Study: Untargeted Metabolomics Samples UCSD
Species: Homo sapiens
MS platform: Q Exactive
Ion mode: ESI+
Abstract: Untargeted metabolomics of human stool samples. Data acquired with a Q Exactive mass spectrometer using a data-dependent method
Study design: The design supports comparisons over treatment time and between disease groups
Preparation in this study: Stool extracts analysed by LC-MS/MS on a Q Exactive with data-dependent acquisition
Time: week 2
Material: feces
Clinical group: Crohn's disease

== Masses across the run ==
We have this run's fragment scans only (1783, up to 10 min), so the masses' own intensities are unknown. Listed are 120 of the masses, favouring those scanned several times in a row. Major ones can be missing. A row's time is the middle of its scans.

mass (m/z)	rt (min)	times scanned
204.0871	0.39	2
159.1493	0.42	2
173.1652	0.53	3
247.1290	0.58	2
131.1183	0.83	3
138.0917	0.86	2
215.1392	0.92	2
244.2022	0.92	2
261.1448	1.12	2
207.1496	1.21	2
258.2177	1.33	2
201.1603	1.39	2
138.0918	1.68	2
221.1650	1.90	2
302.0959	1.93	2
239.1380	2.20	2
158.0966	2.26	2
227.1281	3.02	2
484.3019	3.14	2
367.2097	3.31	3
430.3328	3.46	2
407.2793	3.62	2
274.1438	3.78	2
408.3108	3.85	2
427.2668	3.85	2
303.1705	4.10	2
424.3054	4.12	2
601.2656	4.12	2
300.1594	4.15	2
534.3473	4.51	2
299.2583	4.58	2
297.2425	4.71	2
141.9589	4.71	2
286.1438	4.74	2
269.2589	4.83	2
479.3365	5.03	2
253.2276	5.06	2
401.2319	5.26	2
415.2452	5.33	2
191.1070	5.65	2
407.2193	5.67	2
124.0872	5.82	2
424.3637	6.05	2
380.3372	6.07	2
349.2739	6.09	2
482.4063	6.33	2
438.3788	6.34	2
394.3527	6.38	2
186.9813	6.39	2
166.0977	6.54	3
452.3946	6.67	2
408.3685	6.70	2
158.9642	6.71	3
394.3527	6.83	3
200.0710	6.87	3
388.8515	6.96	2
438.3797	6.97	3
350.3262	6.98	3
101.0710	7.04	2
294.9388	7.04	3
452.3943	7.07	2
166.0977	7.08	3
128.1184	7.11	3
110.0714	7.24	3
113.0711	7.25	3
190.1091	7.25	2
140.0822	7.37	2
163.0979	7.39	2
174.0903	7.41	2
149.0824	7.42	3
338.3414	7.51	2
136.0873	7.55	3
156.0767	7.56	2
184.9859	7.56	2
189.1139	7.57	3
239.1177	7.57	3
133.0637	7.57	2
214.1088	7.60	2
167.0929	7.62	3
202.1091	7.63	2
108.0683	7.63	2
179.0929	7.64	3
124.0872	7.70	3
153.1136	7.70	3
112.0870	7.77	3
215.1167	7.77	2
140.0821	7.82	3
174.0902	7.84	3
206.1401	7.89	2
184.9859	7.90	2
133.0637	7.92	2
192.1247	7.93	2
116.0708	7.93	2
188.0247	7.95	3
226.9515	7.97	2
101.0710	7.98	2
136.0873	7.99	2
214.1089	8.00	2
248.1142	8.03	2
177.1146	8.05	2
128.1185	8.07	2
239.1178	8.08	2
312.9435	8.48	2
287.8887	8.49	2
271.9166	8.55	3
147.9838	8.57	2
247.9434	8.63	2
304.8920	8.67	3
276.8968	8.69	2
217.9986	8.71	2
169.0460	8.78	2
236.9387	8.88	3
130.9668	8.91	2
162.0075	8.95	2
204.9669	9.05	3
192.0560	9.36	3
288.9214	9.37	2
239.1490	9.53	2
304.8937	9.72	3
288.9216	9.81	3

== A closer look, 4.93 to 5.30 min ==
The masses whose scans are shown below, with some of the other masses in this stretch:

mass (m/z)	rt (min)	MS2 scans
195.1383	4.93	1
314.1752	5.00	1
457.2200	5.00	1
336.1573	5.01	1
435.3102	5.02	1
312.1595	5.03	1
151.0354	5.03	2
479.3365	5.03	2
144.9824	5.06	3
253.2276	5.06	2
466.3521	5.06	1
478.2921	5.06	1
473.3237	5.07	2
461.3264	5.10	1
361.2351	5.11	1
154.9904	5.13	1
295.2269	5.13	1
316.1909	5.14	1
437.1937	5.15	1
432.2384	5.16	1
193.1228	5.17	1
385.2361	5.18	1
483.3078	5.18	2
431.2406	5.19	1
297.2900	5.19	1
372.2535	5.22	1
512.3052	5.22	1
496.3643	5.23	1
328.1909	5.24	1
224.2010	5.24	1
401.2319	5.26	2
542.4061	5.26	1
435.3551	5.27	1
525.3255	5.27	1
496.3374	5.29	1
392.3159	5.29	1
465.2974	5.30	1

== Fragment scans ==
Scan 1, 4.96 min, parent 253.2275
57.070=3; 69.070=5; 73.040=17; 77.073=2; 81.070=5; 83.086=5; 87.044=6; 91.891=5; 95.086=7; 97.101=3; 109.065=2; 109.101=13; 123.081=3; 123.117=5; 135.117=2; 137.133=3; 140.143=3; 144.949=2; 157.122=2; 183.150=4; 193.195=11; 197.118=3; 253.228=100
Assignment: Tentative composition C15H29N2O+. Confidence 0.80.
Assigned peaks:
  57.070 C4H9+
  69.070 C5H9+
  73.040 C2H5N2O+
  81.070 C6H9+
  83.086 C6H11+
  95.086 C7H11+
  97.101 C7H13+
  109.065 C7H9O+
  109.101 C8H13+
  123.081 C8H11O+
  123.117 C9H15+
  135.117 C10H15+
  137.133 C10H17+
  140.143 C9H18N+
  183.150 C10H19N2O+ (C5H10 lost)
  193.195 C14H25+ (CH4N2O lost)
  253.228 precursor

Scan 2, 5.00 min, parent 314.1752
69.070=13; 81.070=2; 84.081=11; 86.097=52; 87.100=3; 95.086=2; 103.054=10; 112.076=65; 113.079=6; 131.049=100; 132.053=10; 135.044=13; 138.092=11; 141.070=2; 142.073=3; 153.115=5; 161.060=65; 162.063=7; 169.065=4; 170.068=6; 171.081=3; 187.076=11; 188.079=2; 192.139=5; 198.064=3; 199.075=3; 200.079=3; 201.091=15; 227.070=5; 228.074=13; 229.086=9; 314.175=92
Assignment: Ion formula C19H24NO3+; adduct and structure open. Confidence 1.00.
Assigned peaks:
  69.070 C5H9+
  84.081 C5H10N+
  86.097 C5H12N+
  103.054 C8H7+
  112.076 C6H10NO+
  131.049 C9H7O+
  135.044 C8H7O2+
  138.092 C8H12NO+
  161.060 C10H9O2+
  187.076 C12H11O2+
  192.139 C12H18NO+
  201.091 C13H13O2+
  227.070 C14H11O3+ (C5H13N lost)
  229.086 C14H13O3+ (C5H11N lost)
  314.175 precursor

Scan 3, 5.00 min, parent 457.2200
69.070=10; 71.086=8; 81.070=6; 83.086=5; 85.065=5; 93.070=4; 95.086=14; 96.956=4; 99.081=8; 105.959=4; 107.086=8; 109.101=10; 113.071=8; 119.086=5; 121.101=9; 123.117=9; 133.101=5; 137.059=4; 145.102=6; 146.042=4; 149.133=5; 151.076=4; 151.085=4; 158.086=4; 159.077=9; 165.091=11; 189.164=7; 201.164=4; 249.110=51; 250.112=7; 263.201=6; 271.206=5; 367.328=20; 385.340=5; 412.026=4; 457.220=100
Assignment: Tentative composition C24H34NaO7+. Confidence 0.53.
Assigned peaks:
  69.070 C5H9+
  71.086 C5H11+
  81.070 C6H9+
  83.086 C6H11+
  85.065 C5H9O+
  93.070 C7H9+
  95.086 C7H11+
  99.081 C6H11O+
  107.086 C8H11+
  109.101 C8H13+
  119.086 C9H11+
  121.101 C9H13+
  123.117 C9H15+
  133.101 C10H13+
  145.102 C11H13+
  149.133 C11H17+
  151.076 C9H11O2+
  165.091 C10H13O2+
  189.164 C14H21+
  201.164 C15H21+
  249.110 C12H18NaO4+
  263.201 C17H27O2+
  271.206 C19H27O+
  457.220 precursor

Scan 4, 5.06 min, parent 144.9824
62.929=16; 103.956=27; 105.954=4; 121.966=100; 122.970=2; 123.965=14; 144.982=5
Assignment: Reads as inorganic or metal-containing ion. Confidence 0.80.

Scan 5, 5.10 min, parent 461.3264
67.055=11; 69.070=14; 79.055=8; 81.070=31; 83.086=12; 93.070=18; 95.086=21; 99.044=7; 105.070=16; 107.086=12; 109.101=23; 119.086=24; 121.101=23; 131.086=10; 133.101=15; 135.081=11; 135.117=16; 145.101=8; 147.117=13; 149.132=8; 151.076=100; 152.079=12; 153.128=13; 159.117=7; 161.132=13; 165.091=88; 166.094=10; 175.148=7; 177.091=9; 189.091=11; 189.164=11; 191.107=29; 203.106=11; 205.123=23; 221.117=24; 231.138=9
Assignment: Ion formula C28H45O5+; adduct and structure open. Confidence 0.98. Likely class: Prenol lipids.
Assigned peaks:
  67.055 C5H7+
  69.070 C5H9+
  79.055 C6H7+
  81.070 C6H9+
  83.086 C6H11+
  93.070 C7H9+
  95.086 C7H11+
  99.044 C5H7O2+
  105.070 C8H9+
  107.086 C8H11+
  109.101 C8H13+
  119.086 C9H11+
  121.101 C9H13+
  131.086 C10H11+
  133.101 C10H13+
  135.081 C9H11O+
  135.117 C10H15+
  145.101 C11H13+
  147.117 C11H15+
  149.132 C11H17+
  151.076 C9H11O2+
  153.128 C10H17O+
  159.117 C12H15+
  161.132 C12H17+
  165.091 C10H13O2+
  175.148 C13H19+
  177.091 C11H13O2+
  189.091 C12H13O2+
  189.164 C14H21+
  191.107 C12H15O2+
  203.106 C13H15O2+
  205.123 C13H17O2+
  221.117 C13H17O3+
  231.138 C15H19O2+

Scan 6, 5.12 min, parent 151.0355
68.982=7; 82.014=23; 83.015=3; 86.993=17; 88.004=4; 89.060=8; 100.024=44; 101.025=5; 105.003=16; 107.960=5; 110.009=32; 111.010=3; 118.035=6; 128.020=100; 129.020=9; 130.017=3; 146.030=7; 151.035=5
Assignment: Likely magnesium adduct ion: MgC5H7N2O2+. Confidence 0.79.

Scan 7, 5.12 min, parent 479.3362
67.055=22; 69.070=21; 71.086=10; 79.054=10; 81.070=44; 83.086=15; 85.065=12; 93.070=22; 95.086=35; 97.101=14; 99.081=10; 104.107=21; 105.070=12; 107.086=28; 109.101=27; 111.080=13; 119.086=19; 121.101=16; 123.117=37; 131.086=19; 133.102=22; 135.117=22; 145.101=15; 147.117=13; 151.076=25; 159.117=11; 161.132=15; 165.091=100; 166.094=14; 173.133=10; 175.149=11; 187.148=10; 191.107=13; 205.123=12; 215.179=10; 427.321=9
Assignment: Ion C28H47O6+, likely [M+H]+ of C28H46O6; structure open. Confidence 0.78.
Assigned peaks:
  67.055 C5H7+
  69.070 C5H9+
  71.086 C5H11+
  79.054 C6H7+
  81.070 C6H9+
  83.086 C6H11+
  85.065 C5H9O+
  93.070 C7H9+
  95.086 C7H11+
  97.101 C7H13+
  99.081 C6H11O+
  105.070 C8H9+
  107.086 C8H11+
  109.101 C8H13+
  111.080 C7H11O+
  119.086 C9H11+
  121.101 C9H13+
  123.117 C9H15+
  131.086 C10H11+
  133.102 C10H13+
  135.117 C10H15+
  145.101 C11H13+
  147.117 C11H15+
  151.076 C9H11O2+
  159.117 C12H15+
  161.132 C12H17+
  165.091 C10H13O2+
  173.133 C13H17+
  175.149 C13H19+
  187.148 C14H19+
  191.107 C12H15O2+
  205.123 C13H17O2+
  215.179 C16H23+

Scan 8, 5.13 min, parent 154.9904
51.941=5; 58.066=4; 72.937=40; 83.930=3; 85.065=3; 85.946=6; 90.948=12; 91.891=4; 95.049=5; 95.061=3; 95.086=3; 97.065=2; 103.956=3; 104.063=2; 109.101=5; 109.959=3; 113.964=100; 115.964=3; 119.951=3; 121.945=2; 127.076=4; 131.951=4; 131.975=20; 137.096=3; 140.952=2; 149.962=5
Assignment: Reads as inorganic or metal-containing ion. Confidence 0.80.

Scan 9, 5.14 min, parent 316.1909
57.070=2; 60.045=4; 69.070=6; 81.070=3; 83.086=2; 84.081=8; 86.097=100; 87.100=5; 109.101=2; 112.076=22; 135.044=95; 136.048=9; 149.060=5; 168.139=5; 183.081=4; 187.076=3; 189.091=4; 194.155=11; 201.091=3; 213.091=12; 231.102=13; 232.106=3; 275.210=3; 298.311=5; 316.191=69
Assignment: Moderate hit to piperettine, O=C(CCCCC=Cc1ccc2c(c1)OCO2)N1CCCCC1; C19H25NO3 as [M+H]+. The formula is firmer than the structure. Class: Organoheterocyclic compounds > Benzodioxoles.
Assigned peaks:
  81.070 C6H9+
  84.081 C5H10N+
  86.097 C5H12N+
  112.076 C6H10NO+
  135.044 C8H7O2+
  187.076 C12H11O2+
  189.091 C12H13O2+
  194.155 C12H20NO+
  213.091 C14H13O2+
  231.102 C14H15O3+ (C5H11N lost)
  316.191 precursor

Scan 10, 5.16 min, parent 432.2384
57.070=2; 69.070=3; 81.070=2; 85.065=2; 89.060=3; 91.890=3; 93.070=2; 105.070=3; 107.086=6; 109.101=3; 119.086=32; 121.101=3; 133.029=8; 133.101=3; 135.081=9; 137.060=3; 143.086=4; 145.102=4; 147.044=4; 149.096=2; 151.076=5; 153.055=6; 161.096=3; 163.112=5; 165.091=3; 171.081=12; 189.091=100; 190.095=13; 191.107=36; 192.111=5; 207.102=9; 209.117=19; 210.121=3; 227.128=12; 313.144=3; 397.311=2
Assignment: Tentative composition C24H34NO6+. Confidence 0.87.
Assigned peaks:
  107.086 C8H11+
  119.086 C9H11+
  133.029 C8H5O2+
  135.081 C9H11O+
  147.044 C9H7O2+
  151.076 C9H11O2+
  153.055 C8H9O3+
  163.112 C11H15O+
  171.081 C12H11O+
  189.091 C12H13O2+
  191.107 C12H15O2+
  207.102 C12H15O3+
  209.117 C12H17O3+
  227.128 C12H19O4+

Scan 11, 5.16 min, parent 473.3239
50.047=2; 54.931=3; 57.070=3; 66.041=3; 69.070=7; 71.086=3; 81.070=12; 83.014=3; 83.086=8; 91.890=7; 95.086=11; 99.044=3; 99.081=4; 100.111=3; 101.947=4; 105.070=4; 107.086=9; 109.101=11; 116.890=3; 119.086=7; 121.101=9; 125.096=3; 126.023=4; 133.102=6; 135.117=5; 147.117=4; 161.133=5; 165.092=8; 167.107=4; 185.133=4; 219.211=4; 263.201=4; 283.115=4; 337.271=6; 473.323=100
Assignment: Ion C27H46NaO5+, likely [M+Na]+ of C27H46O5; structure open. A better scan would help confirm this. Confidence 0.85.
Assigned peaks:
  57.070 C4H9+
  69.070 C5H9+
  71.086 C5H11+
  81.070 C6H9+
  83.014 C4H3O2+
  83.086 C6H11+
  95.086 C7H11+
  99.044 C5H7O2+
  99.081 C6H11O+
  105.070 C8H9+
  107.086 C8H11+
  109.101 C8H13+
  119.086 C9H11+
  121.101 C9H13+
  125.096 C8H13O+
  133.102 C10H13+
  135.117 C10H15+
  147.117 C11H15+
  161.133 C12H17+
  165.092 C10H13O2+
  167.107 C10H15O2+
  185.133 C14H17+
  219.211 C16H27+
  263.201 C17H27O2+
  337.271 C19H38NaO3+
  473.323 precursor

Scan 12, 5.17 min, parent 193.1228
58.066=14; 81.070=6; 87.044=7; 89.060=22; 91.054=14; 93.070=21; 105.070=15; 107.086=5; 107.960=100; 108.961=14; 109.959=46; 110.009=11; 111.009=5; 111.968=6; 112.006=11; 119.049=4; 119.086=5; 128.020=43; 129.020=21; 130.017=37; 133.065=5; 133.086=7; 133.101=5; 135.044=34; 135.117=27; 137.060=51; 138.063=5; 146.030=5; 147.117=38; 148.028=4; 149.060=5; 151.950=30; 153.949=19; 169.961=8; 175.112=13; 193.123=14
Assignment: Tentative composition C12H17O2+. Some main peaks are unassigned, so the spectrum may be mixed.

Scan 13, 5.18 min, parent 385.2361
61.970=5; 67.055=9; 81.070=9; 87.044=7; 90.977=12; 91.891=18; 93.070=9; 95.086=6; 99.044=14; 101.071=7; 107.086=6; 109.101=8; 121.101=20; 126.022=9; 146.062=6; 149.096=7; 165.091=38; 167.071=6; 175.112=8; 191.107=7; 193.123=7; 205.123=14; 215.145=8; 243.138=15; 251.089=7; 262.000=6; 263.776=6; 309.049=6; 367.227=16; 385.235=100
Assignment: Precursor loses H2O to 367.227. Fragments with one fitting formula: 149.096 C10H13O+, 121.101 C9H13+, 109.101 C8H13+, 107.086 C8H11+, 101.071 C4H9N2O+, 99.044 C5H7O2+, 95.086 C7H11+, 93.070 C7H9+, 87.044 C4H7O2+, 81.070 C6H9+, 67.055 C5H7+. No confident formula. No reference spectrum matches.

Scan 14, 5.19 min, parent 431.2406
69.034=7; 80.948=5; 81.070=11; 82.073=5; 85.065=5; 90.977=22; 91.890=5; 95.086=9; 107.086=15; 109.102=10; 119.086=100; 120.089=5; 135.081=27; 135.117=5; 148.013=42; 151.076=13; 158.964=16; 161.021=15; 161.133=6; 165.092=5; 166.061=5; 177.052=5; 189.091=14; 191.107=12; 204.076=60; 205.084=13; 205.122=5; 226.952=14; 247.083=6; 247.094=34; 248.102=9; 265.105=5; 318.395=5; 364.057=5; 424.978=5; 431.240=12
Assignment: Tentative composition C23H36NaO6+. Confidence 0.51.
Assigned peaks:
  69.034 C4H5O+
  81.070 C6H9+
  85.065 C5H9O+
  95.086 C7H11+
  107.086 C8H11+
  109.102 C8H13+
  119.086 C9H11+
  135.081 C9H11O+
  135.117 C10H15+
  148.013 C6H5NaO3+•
  151.076 C9H11O2+
  161.021 C7H6NaO3+
  161.133 C12H17+
  165.092 C10H13O2+
  177.052 C8H10NaO3+
  189.091 C12H13O2+
  191.107 C12H15O2+
  204.076 C10H13NaO3+•
  205.084 C10H14NaO3+
  247.094 C12H16NaO4+
  265.105 C12H18NaO5+
  431.240 precursor

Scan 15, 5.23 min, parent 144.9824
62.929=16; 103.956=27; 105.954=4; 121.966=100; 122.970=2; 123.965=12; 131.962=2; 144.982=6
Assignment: Reads as inorganic or metal-containing ion. Confidence 0.80.

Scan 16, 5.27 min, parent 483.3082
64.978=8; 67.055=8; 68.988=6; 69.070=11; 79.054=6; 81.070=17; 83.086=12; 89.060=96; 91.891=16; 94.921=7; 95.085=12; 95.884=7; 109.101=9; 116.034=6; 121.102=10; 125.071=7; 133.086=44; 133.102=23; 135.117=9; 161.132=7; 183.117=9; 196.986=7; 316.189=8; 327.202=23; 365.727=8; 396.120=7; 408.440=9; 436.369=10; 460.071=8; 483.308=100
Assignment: Tentative composition C28H44NaO5+. A better scan would help confirm this. Confidence 0.66.
Assigned peaks:
  67.055 C5H7+
  69.070 C5H9+
  79.054 C6H7+
  81.070 C6H9+
  83.086 C6H11+
  95.085 C7H11+
  109.101 C8H13+
  121.102 C9H13+
  133.102 C10H13+
  135.117 C10H15+
  161.132 C12H17+
  183.117 C14H15+
  483.308 precursor

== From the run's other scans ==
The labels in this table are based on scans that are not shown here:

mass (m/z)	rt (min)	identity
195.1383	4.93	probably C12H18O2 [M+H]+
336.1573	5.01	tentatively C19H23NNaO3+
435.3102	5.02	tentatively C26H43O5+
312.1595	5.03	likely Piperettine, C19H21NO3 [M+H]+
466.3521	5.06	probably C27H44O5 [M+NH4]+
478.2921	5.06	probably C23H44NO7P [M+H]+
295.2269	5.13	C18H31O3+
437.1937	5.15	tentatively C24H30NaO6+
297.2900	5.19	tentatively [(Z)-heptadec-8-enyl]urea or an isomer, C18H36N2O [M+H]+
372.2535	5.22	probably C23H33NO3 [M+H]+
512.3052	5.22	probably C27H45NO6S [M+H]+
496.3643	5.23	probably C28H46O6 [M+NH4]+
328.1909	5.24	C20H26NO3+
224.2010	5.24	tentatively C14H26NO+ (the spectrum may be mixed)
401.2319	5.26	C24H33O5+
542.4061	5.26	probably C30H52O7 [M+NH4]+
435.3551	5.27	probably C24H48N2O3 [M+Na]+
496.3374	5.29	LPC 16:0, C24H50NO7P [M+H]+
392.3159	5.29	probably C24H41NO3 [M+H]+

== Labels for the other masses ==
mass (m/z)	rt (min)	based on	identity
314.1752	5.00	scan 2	C19H24NO3+
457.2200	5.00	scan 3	tentatively C24H34NaO7+
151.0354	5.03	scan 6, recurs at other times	probably a magnesium adduct ion (perhaps background, or a peak's tail)
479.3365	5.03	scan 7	probably C28H46O6 [M+H]+
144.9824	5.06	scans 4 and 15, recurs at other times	probably an inorganic or metal-containing ion (perhaps background, or a peak's tail)
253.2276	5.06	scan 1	tentatively C15H29N2O+
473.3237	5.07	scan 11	probably C27H46O5 [M+Na]+
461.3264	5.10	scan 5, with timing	probably [M+H-H2O]+ of the molecule that gives 479.3365 (C28H46O6)
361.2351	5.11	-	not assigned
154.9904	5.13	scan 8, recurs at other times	probably an inorganic or metal-containing ion (perhaps background, or a peak's tail)
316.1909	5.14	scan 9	tentatively piperettine or an isomer, C19H25NO3 [M+H]+
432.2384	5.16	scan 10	tentatively C24H34NO6+
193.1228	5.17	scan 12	tentatively C12H17O2+ (the spectrum may be mixed)
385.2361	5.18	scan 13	not assigned
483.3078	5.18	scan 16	tentatively C28H44NaO5+
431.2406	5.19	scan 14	tentatively C23H36NaO6+
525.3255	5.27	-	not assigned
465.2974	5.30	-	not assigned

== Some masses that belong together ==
- At 5.03 min, 2 masses probably come from one molecule, C28H46O6: 479.3365 [M+H]+ and 461.3264 [M+H-H2O]+.